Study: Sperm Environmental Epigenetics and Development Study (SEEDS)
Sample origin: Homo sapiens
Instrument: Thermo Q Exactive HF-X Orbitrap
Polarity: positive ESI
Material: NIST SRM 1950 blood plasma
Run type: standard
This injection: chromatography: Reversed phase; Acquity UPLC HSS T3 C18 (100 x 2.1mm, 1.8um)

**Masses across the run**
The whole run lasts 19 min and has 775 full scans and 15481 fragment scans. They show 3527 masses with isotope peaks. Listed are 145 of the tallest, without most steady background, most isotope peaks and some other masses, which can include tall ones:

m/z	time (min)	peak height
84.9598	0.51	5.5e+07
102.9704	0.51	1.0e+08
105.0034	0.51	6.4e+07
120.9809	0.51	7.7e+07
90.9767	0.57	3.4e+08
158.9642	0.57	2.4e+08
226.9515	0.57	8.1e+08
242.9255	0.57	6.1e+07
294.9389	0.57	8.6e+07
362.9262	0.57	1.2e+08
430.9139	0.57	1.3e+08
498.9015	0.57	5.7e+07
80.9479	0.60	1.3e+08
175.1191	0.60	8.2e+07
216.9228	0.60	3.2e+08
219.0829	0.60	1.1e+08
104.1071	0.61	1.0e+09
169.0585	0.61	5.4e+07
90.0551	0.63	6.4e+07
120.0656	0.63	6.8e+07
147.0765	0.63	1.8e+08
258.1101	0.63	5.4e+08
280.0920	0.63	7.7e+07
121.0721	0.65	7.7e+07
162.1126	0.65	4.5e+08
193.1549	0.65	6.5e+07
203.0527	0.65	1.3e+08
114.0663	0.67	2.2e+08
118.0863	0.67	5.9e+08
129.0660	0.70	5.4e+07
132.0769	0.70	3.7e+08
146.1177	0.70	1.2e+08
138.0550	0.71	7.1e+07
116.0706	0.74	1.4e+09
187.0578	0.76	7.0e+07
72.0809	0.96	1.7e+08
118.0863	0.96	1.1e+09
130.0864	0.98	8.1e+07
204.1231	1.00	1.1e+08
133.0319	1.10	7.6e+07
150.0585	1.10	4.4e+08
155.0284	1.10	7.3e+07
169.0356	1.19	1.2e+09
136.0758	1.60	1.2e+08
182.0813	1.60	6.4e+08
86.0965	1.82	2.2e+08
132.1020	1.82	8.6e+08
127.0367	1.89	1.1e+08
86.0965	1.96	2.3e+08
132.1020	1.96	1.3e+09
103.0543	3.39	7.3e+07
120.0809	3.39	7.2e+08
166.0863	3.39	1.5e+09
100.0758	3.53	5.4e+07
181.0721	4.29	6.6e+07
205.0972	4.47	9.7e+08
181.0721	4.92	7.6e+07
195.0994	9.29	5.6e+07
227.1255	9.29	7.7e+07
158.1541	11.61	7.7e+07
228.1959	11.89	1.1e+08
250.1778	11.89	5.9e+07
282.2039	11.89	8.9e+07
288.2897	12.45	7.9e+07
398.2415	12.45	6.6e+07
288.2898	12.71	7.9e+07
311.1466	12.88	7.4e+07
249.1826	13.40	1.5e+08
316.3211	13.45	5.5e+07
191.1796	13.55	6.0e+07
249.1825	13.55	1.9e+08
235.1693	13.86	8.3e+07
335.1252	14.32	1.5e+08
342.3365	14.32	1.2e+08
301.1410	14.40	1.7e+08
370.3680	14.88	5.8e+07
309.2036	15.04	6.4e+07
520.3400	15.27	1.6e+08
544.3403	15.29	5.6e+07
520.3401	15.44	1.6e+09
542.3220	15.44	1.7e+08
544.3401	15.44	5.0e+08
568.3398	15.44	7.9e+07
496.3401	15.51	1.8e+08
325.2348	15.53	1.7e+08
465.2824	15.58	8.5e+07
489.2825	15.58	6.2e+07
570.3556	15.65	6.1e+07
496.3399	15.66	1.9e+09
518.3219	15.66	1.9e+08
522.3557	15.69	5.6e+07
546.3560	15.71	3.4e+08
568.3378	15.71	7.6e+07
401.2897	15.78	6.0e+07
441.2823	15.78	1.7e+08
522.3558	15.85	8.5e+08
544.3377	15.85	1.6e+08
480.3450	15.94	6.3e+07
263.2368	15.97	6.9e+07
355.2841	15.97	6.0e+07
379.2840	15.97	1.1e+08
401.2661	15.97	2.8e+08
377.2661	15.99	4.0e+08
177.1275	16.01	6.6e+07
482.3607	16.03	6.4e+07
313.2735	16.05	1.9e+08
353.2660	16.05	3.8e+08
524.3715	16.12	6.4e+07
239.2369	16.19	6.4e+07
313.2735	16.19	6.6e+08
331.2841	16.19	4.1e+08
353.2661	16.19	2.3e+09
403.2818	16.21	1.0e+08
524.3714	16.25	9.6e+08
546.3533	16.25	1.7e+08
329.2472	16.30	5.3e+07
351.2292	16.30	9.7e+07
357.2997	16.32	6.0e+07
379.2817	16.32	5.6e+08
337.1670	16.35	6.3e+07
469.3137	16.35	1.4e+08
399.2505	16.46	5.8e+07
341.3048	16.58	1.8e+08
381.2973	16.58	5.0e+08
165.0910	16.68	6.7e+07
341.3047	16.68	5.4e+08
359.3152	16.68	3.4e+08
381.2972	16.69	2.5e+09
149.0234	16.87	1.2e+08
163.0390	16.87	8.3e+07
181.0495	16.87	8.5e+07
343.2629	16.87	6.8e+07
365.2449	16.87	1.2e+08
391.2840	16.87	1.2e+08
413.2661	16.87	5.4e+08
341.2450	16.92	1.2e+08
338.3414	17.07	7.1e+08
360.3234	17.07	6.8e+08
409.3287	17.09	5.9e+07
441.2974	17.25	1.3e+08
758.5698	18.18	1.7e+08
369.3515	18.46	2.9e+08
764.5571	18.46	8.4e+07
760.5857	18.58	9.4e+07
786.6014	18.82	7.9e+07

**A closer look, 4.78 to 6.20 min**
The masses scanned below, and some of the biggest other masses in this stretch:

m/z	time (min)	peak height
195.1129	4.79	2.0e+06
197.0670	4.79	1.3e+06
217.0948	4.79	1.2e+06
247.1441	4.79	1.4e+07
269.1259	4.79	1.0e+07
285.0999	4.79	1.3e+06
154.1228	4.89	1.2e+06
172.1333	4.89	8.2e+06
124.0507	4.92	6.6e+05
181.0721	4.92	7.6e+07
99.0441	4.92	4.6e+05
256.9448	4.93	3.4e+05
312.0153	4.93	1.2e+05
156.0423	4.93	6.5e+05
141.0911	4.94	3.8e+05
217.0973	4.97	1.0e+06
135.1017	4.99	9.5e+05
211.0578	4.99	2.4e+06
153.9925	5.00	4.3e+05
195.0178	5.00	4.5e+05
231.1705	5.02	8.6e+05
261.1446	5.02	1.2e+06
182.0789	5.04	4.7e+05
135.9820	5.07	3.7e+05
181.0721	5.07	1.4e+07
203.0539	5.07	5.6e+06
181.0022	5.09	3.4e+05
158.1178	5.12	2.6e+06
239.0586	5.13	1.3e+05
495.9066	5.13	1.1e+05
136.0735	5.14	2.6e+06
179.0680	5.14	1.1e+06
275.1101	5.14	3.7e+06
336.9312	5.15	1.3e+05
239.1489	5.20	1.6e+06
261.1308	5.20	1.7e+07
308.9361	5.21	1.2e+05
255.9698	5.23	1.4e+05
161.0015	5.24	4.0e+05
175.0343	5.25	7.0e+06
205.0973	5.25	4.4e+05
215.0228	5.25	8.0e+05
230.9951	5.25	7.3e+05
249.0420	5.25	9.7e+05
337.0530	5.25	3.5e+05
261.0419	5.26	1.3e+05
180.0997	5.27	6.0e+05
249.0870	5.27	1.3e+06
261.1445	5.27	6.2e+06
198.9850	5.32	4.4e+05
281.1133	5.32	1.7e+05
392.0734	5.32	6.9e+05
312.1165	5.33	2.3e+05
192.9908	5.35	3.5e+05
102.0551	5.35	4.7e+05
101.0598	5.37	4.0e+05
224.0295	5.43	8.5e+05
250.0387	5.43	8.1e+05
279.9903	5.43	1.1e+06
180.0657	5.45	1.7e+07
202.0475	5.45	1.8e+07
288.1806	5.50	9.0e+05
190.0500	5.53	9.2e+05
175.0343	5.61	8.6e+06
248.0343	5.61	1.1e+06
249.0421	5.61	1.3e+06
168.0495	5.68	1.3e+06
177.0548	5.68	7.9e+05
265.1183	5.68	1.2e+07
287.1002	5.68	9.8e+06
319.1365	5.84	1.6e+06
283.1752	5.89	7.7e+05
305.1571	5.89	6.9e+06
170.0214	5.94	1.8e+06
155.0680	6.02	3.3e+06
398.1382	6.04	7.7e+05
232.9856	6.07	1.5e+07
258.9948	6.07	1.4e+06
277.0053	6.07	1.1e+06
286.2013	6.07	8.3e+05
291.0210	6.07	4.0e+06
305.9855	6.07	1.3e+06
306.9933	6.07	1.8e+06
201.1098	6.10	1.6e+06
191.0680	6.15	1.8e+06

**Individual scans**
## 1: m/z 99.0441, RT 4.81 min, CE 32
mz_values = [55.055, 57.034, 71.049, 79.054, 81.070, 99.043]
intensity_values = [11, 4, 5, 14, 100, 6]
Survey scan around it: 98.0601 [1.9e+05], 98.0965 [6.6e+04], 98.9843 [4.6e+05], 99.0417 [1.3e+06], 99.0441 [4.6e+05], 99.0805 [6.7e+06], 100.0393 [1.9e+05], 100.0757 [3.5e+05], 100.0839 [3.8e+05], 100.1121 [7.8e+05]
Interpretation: Ion formula probably C5H7O2+. This scan alone may not settle the call. The spectrum may be mixed.

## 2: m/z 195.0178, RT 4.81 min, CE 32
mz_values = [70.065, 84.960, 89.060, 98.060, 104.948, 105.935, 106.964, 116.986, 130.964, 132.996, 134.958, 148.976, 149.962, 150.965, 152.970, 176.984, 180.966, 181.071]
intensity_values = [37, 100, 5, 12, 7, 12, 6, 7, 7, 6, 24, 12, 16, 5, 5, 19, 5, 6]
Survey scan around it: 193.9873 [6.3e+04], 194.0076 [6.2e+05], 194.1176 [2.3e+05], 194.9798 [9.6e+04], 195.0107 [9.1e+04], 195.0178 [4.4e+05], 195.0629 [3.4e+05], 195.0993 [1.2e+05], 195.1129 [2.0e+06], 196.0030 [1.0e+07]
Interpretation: Likely inorganic or metal-containing ion. The spectrum may be mixed.

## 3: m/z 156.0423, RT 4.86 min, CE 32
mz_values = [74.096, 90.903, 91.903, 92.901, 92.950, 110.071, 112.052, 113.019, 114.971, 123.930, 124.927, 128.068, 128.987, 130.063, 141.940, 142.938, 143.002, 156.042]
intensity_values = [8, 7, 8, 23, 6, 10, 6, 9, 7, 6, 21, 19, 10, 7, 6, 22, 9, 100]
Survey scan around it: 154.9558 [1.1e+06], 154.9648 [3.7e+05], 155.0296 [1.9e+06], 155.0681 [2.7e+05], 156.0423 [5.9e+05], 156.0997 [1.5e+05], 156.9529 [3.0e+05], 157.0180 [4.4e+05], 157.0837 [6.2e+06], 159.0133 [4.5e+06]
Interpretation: Neutral losses: CO2 to 112.052.

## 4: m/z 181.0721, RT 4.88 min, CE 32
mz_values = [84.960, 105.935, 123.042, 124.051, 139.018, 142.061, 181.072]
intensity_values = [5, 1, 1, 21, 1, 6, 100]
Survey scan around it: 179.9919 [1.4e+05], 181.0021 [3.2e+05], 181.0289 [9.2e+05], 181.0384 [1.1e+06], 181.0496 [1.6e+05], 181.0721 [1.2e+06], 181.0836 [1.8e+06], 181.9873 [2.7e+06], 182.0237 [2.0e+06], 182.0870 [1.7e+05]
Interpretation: [M+H]+ of C7H8N4O2, probably Theophylline, Cn1c(=O)c2[nH]cnc2n(C)c1=O. The spectrum may be mixed.
Candidates for C7H8N4O2 [M+H]+, with the chance of each: 83% Theophylline, Cn1c(=O)c2[nH]cnc2n(C)c1=O; 4% Paraxanthine, Cn1c(O)nc2ncn(C)c2c1=O; 13% other
Peak formulas, by exact mass: m/z 124.051 C5H6N3O+ loss of C2H3NO; m/z 142.061 C5H8N3O2+ loss of C2HN; m/z 181.072 C7H9N4O2+ precursor

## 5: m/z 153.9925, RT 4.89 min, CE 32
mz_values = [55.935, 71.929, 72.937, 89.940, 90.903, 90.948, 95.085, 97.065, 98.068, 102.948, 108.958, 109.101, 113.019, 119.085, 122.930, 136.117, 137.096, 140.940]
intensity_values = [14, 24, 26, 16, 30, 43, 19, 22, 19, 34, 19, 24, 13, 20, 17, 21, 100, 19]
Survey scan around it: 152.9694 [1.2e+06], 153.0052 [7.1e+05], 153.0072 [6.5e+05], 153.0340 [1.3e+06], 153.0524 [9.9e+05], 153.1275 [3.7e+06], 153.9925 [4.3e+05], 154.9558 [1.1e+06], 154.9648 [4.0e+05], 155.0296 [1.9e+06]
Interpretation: Likely inorganic or metal-containing ion. The spectrum may be mixed.

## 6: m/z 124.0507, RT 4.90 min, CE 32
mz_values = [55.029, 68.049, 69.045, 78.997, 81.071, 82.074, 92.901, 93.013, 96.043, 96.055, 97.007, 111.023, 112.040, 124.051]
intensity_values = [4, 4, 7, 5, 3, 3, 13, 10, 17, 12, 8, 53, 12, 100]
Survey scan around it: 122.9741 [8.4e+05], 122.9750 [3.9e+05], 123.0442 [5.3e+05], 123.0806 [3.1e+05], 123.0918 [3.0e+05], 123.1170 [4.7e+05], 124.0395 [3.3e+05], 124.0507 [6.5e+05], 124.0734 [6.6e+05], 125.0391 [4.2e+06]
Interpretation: Composition C5H6N3O+; not identified further. May be an in-source fragment. The spectrum may be mixed.

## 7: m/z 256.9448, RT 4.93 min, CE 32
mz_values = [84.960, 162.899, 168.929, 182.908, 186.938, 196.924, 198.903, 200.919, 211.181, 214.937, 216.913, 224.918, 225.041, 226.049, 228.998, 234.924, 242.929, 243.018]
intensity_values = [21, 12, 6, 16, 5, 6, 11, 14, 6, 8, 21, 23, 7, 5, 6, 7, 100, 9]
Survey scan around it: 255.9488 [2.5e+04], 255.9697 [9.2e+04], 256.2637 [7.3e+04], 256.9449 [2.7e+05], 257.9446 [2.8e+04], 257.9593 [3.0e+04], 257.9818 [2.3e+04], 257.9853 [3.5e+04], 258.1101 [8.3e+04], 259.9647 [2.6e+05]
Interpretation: Likely inorganic or metal-containing ion.

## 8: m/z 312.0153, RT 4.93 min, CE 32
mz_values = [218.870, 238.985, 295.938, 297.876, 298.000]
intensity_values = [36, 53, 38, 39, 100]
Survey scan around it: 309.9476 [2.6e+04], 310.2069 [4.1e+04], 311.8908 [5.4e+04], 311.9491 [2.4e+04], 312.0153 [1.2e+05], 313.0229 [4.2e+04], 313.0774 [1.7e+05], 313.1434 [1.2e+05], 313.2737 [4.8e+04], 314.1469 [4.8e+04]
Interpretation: Likely inorganic or metal-containing ion.

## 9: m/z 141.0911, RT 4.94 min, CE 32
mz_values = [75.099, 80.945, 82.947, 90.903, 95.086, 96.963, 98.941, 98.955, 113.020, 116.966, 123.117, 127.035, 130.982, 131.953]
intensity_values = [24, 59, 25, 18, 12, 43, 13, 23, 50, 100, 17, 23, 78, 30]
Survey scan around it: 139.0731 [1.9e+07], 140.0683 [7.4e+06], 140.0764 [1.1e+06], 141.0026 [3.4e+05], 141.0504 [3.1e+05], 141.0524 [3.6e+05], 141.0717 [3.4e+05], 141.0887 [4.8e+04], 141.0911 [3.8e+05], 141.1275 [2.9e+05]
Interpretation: Composition C8H13O2+; not identified further. Another ion of the same compound would help confirm this. Some main peaks are unassigned, so the spectrum may be mixed. The spectrum may be mixed.

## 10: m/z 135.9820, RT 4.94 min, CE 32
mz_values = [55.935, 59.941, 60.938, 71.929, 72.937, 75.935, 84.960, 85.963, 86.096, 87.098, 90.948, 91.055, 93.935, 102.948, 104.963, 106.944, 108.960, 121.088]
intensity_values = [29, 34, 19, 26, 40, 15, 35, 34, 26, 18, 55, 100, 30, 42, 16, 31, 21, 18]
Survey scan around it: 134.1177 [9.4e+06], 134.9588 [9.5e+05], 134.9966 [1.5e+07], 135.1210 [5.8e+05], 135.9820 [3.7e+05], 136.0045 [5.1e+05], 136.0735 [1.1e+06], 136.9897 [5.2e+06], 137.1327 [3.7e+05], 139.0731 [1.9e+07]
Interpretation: Likely inorganic or metal-containing ion. The spectrum may be mixed.

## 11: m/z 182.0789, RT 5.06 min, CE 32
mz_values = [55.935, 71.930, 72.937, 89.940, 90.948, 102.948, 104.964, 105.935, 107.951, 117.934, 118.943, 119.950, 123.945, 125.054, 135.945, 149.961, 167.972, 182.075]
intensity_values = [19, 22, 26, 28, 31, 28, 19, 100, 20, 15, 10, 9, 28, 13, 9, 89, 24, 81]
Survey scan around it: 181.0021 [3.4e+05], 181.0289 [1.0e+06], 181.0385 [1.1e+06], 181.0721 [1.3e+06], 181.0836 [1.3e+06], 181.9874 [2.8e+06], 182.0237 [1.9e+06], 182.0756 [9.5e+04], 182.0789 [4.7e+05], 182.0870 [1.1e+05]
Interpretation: Likely inorganic or metal-containing ion. The spectrum may be mixed.

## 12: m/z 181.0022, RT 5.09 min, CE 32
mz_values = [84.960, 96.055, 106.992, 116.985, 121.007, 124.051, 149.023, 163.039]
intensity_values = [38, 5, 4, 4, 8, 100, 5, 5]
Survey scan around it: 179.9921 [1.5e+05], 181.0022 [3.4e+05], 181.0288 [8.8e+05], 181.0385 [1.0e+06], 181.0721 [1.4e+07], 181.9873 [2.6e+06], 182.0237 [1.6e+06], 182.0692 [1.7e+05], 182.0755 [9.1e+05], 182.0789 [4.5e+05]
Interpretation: Not annotated. The spectrum may be mixed.

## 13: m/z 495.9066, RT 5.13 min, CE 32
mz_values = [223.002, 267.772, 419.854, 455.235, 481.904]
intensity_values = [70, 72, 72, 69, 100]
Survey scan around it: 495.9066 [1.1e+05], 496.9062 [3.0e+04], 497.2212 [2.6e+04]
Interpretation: Likely inorganic or metal-containing ion.

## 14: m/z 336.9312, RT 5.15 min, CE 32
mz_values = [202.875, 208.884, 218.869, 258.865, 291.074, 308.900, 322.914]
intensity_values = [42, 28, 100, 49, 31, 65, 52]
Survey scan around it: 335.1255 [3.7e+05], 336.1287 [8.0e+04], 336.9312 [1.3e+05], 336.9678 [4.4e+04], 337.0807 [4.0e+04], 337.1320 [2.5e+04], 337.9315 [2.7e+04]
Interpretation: Likely inorganic or metal-containing ion.

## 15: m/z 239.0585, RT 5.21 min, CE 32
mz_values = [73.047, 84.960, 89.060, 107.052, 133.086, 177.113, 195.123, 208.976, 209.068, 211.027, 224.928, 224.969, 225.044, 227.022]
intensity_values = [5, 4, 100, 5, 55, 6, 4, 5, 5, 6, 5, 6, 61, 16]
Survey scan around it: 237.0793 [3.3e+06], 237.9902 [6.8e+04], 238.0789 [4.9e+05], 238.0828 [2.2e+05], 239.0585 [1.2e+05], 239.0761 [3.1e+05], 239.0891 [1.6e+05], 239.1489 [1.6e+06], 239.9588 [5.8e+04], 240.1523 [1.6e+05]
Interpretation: Fragments with one fitting formula: 133.086 C6H13O3+, 89.060 C4H9O2+. Often a marker: 133.086 (polyethylene glycol unit), 89.060 (polyethylene glycol unit); isomers are possible. The spectrum may be mixed.

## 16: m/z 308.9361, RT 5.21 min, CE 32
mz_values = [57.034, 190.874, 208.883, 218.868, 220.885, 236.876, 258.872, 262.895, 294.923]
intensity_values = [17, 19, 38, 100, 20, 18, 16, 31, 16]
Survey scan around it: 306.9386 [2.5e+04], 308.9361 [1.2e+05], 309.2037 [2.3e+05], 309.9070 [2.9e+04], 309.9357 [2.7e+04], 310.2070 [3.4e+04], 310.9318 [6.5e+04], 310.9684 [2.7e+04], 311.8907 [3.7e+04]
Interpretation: Likely inorganic or metal-containing ion. The spectrum may be mixed.

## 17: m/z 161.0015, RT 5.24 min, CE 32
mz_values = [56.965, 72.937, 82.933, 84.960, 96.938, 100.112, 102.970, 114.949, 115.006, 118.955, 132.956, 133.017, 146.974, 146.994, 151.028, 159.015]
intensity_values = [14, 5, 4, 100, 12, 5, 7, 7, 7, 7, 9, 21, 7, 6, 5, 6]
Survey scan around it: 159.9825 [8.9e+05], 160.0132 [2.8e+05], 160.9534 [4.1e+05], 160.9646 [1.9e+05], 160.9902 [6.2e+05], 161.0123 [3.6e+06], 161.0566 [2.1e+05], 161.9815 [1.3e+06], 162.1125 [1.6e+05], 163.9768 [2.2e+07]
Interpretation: Likely inorganic or metal-containing ion. The spectrum may be mixed.

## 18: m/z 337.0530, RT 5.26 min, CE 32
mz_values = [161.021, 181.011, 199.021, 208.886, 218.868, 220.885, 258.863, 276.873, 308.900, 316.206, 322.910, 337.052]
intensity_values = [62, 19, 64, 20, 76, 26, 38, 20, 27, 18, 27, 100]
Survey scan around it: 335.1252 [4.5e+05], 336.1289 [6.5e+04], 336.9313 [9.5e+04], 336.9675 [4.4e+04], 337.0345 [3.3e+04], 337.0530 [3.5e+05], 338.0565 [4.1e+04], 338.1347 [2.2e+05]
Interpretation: Ion C13H14NaO9+, likely [M+Na]+ of C13H14O9; structure open.

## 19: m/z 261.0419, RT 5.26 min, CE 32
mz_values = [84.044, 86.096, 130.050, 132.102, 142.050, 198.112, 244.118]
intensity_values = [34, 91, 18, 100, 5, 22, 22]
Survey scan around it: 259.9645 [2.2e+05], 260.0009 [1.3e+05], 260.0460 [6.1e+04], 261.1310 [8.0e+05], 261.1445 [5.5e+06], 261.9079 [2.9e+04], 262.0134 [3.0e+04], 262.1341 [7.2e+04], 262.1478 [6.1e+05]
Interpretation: Not annotated. The spectrum may be mixed.

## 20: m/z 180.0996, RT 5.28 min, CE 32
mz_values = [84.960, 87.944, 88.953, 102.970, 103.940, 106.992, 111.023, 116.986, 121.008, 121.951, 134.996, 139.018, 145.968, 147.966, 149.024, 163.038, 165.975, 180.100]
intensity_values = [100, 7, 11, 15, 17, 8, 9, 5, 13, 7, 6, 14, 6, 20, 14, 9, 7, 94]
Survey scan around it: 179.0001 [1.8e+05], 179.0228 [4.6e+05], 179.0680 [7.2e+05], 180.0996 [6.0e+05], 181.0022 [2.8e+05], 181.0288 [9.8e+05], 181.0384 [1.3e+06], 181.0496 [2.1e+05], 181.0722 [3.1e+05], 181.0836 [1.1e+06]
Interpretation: Composition C8H15NNaO2+; not identified further. Another ion of the same compound would help confirm this. Some main peaks are unassigned, so the spectrum may be mixed.

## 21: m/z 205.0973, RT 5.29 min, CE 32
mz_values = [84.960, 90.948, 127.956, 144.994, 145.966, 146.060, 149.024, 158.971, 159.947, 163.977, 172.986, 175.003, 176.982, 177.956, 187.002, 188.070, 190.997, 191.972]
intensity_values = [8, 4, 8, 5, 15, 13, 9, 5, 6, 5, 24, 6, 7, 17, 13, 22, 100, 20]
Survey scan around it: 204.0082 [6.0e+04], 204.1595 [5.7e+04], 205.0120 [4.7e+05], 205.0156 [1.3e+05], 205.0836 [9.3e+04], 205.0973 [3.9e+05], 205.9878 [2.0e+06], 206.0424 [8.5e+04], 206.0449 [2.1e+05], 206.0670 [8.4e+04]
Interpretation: Composition C11H13N2O2+; not identified further. Some main peaks are unassigned, so the spectrum may be mixed. The spectrum may be mixed.

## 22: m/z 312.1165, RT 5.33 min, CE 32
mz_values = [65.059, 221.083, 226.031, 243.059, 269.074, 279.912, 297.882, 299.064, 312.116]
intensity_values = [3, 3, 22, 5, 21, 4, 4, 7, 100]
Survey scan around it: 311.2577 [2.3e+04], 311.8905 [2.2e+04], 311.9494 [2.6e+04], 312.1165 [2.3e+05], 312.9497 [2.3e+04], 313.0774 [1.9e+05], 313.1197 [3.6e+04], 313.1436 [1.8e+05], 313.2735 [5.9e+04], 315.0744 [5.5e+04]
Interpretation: [M+H]+ of C17H17N3OS; a weak lead is 6-piperazin-1-ylbenzo[b][1,4]benzothiazepin-2-ol, Oc1ccc2c(c1)Sc1ccccc1C(N1CCNCC1)=N2 or something close to it. Class: Benzothiazepines.
Candidates for C17H17N3OS [M+H]+, with the chance of each: 37% 6-piperazin-1-ylbenzo[b][1,4]benzothiazepin-2-ol, Oc1ccc2c(c1)Sc1ccccc1C(N1CCNCC1)=N2; 4% 6-piperazin-1-ylbenzo[b][1,4]benzothiazepin-9-ol, Oc1ccc2c(c1)Sc1ccccc1N=C2N1CCNCC1; 59% other
Peak formulas, by exact mass: m/z 221.083 C15H11NO+•; m/z 226.031 C13H8NOS+ loss of C4H10N2; m/z 243.059 C13H11N2OS+ loss of C4H7N; m/z 269.074 C15H13N2OS+ loss of C2H5N; m/z 312.116 C17H18N3OS+ precursor

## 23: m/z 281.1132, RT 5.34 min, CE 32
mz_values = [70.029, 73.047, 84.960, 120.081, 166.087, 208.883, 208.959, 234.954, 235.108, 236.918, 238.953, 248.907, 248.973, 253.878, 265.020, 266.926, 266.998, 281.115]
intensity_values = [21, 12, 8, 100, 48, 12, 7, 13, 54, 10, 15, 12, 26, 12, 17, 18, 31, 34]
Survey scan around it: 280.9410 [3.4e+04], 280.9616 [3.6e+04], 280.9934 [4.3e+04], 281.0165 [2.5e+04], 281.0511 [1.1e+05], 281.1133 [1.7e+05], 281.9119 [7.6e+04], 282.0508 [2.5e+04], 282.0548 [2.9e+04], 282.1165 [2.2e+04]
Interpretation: [M+H]+ of C13H16N2O5; a weak lead is Asp-Phe, NC(CC(=O)O)C(=O)NC(Cc1ccccc1)C(=O)O or something close to it. Class: Carboxylic acids and derivatives. The spectrum may be mixed.
Candidates for C13H16N2O5 [M+H]+, with the chance of each: 23% Asp-Phe, NC(CC(=O)O)C(=O)NC(Cc1ccccc1)C(=O)O; 4% beta-aspartyl-phenylalanine, NC(CC(=O)NC(Cc1ccccc1)C(=O)O)C(=O)O; 3% H-phe-asp-oh, NC(Cc1ccccc1)C(=O)NC(CC(=O)O)C(=O)O; 70% other
Peak formulas, by exact mass: m/z 70.029 C3H4NO+; m/z 120.081 C8H10N+; m/z 166.087 C9H12NO2+; m/z 235.108 C12H15N2O3+ loss of CH2O2; m/z 281.115 C13H17N2O5+ precursor

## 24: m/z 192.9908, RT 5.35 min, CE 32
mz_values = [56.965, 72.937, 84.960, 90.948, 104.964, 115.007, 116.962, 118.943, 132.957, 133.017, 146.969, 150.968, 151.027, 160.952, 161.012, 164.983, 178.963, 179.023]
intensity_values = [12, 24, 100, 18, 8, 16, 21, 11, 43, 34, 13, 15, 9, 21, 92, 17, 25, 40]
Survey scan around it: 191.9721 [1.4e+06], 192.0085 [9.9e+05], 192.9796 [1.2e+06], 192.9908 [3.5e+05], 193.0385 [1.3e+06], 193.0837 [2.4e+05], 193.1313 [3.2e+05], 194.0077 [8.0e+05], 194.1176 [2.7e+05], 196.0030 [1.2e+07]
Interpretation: Likely inorganic or metal-containing ion. The spectrum may be mixed.

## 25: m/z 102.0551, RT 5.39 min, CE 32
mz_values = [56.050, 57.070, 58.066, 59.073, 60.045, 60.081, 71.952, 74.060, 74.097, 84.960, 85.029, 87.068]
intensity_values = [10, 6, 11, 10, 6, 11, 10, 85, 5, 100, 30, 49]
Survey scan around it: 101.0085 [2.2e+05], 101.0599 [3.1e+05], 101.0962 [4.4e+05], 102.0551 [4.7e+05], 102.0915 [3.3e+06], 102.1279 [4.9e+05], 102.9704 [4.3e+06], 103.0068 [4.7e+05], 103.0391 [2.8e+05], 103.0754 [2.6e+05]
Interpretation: Ion C4H8NO2+, likely [M+H]+ of C4H7NO2; structure open. The spectrum may be mixed.

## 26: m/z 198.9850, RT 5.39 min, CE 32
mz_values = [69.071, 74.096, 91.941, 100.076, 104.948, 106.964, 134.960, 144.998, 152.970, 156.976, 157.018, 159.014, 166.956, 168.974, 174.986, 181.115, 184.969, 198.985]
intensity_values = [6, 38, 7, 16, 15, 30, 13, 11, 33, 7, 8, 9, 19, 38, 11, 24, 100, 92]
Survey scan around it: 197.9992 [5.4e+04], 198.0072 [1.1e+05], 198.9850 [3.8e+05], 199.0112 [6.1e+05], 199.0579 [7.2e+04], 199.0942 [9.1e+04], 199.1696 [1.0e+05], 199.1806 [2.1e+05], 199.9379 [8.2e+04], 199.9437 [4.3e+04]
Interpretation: Likely inorganic or metal-containing ion. The spectrum may be mixed.

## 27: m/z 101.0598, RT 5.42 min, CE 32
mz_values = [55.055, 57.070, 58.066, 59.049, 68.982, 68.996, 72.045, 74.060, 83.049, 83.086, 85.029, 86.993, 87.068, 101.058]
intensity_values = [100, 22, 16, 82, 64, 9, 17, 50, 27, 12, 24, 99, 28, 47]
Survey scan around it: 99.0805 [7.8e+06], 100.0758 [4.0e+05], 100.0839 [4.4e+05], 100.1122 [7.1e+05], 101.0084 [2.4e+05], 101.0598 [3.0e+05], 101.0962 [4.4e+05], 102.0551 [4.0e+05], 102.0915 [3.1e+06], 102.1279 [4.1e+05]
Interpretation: Tentatively Acetylacetone, CC(=O)CC(C)=O (C5H8O2, [M+H]+). The spectrum may be mixed.

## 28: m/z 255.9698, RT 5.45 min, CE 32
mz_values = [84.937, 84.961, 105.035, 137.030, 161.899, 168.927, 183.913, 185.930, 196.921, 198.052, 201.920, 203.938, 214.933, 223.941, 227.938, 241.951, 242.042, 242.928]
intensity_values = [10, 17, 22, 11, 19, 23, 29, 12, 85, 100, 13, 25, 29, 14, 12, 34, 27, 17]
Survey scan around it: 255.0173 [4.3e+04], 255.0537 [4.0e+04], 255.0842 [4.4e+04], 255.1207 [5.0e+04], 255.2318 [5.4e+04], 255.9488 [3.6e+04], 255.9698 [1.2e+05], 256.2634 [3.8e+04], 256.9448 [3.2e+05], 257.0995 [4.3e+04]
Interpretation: Likely inorganic or metal-containing ion. The spectrum may be mixed.

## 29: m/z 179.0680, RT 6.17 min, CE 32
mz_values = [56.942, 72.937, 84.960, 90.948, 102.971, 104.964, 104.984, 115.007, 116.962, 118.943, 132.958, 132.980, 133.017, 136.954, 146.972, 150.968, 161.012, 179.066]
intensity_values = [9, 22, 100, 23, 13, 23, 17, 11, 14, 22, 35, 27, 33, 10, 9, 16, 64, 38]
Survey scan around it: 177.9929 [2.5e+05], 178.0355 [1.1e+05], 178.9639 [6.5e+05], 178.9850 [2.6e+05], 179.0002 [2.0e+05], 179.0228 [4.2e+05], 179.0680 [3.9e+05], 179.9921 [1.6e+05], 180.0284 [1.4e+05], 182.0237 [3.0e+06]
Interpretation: Ion formula probably C8H12NaO3+. Another ion of the same compound would help confirm this. Some main peaks are unassigned, so the spectrum may be mixed. The spectrum may be mixed.

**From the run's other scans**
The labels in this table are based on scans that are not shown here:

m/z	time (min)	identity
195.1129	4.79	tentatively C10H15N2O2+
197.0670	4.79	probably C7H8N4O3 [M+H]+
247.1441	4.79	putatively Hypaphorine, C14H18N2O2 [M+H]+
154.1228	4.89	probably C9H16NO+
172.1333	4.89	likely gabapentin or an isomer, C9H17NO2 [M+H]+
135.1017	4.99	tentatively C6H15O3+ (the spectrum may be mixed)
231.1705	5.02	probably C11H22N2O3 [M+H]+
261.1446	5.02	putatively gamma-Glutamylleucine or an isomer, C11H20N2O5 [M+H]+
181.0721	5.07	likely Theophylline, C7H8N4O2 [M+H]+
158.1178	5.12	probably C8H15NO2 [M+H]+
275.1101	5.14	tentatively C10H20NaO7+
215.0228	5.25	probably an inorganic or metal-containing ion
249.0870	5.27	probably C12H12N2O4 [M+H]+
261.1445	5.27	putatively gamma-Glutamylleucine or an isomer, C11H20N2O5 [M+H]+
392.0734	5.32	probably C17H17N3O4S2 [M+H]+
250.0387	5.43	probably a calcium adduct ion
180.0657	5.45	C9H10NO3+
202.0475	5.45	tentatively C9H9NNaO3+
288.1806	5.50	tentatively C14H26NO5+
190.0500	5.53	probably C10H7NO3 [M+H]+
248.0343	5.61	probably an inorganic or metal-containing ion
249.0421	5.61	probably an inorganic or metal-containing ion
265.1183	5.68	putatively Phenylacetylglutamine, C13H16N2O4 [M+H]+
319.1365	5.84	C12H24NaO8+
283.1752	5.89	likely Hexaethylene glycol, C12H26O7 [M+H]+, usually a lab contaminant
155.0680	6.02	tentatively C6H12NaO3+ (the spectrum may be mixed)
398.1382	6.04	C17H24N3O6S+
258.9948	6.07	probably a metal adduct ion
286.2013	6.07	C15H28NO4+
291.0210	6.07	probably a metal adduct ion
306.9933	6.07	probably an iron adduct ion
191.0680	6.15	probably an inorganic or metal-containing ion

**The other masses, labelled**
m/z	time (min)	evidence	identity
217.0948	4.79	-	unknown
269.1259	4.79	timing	probably [M+Na]+ of the molecule that gives 247.1441 (putatively Hypaphorine)
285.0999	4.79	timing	probably [M+K]+ of the molecule that gives 247.1441 (putatively Hypaphorine)
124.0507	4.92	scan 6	probably C5H6N3O+ (the spectrum may be mixed)
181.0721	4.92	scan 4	likely Theophylline, C7H8N4O2 [M+H]+ (the spectrum may be mixed)
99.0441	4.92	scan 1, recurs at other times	tentatively C5H7O2+ (the spectrum may be mixed) (perhaps background, or a peak's tail)
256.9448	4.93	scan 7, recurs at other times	probably an inorganic or metal-containing ion (perhaps background, or a peak's tail)
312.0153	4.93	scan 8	probably an inorganic or metal-containing ion
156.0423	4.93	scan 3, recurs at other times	unknown (perhaps background, or a peak's tail)
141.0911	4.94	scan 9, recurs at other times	probably C8H13O2+ (the spectrum may be mixed) (perhaps background, or a peak's tail)
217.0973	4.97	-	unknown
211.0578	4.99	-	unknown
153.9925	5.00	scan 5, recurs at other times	probably an inorganic or metal-containing ion (perhaps background, or a peak's tail)
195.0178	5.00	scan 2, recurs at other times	probably an inorganic or metal-containing ion (perhaps background, or a peak's tail)
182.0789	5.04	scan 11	probably an inorganic or metal-containing ion
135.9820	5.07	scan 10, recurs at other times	probably an inorganic or metal-containing ion (perhaps background, or a peak's tail)
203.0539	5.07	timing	probably [M+Na]+ of the molecule that gives 181.0721 (likely Theophylline)
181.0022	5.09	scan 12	unknown
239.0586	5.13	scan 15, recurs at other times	unknown (perhaps background, or a peak's tail)
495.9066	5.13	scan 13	probably an inorganic or metal-containing ion
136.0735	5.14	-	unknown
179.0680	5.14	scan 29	tentatively C8H12NaO3+ (the spectrum may be mixed)
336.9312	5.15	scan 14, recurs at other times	probably an inorganic or metal-containing ion (perhaps background, or a peak's tail)
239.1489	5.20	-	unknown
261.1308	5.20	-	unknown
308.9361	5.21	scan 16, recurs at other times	probably an inorganic or metal-containing ion (perhaps background, or a peak's tail)
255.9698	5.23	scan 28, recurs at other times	probably an inorganic or metal-containing ion (perhaps background, or a peak's tail)
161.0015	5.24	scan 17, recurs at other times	probably an inorganic or metal-containing ion (perhaps background, or a peak's tail)
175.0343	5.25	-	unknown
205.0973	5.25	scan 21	probably C11H13N2O2+ (the spectrum may be mixed)
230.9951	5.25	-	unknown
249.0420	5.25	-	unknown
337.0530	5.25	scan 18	probably C13H14O9 [M+Na]+
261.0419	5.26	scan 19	unknown
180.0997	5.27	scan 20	probably C8H15NNaO2+ (the spectrum may be mixed)
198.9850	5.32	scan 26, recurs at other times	probably an inorganic or metal-containing ion (perhaps background, or a peak's tail)
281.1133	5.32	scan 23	tentatively Asp-Phe or an isomer, C13H16N2O5 [M+H]+ (the spectrum may be mixed)
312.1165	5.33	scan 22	tentatively 6-piperazin-1-ylbenzo[b][1,4]benzothiazepin-2-ol or an isomer, C17H17N3OS [M+H]+
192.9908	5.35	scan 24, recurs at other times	probably an inorganic or metal-containing ion (perhaps background, or a peak's tail)
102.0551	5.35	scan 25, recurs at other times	probably C4H7NO2 [M+H]+ (the spectrum may be mixed) (perhaps background, or a peak's tail)
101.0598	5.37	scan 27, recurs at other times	tentatively Acetylacetone, C5H8O2 [M+H]+ (the spectrum may be mixed) (perhaps background, or a peak's tail)
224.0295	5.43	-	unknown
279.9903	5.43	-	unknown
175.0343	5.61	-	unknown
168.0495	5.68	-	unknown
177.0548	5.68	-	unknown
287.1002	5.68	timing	probably [M+Na]+ of the molecule that gives 265.1183 (putatively Phenylacetylglutamine)
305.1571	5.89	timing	probably [M+Na]+ of the molecule that gives 283.1752 (likely Hexaethylene glycol), usually a lab contaminant
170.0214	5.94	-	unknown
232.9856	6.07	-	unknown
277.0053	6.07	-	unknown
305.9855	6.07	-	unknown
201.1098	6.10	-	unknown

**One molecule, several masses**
- At 4.79 min, 3 masses probably come from one molecule, putatively Hypaphorine (C14H18N2O2): 247.1441 [M+H]+, 269.1259 [M+Na]+ and 285.0999 [M+K]+.
- At 5.07 min, 2 masses probably come from one molecule, likely Theophylline (C7H8N4O2): 181.0721 [M+H]+ and 203.0539 [M+Na]+.
- At 5.68 min, 2 masses probably come from one molecule, putatively Phenylacetylglutamine (C13H16N2O4): 265.1183 [M+H]+ and 287.1002 [M+Na]+.
- At 5.89 min, 2 masses probably come from one molecule, likely Hexaethylene glycol (C12H26O7), usually a lab contaminant: 283.1752 [M+H]+ and 305.1571 [M+Na]+.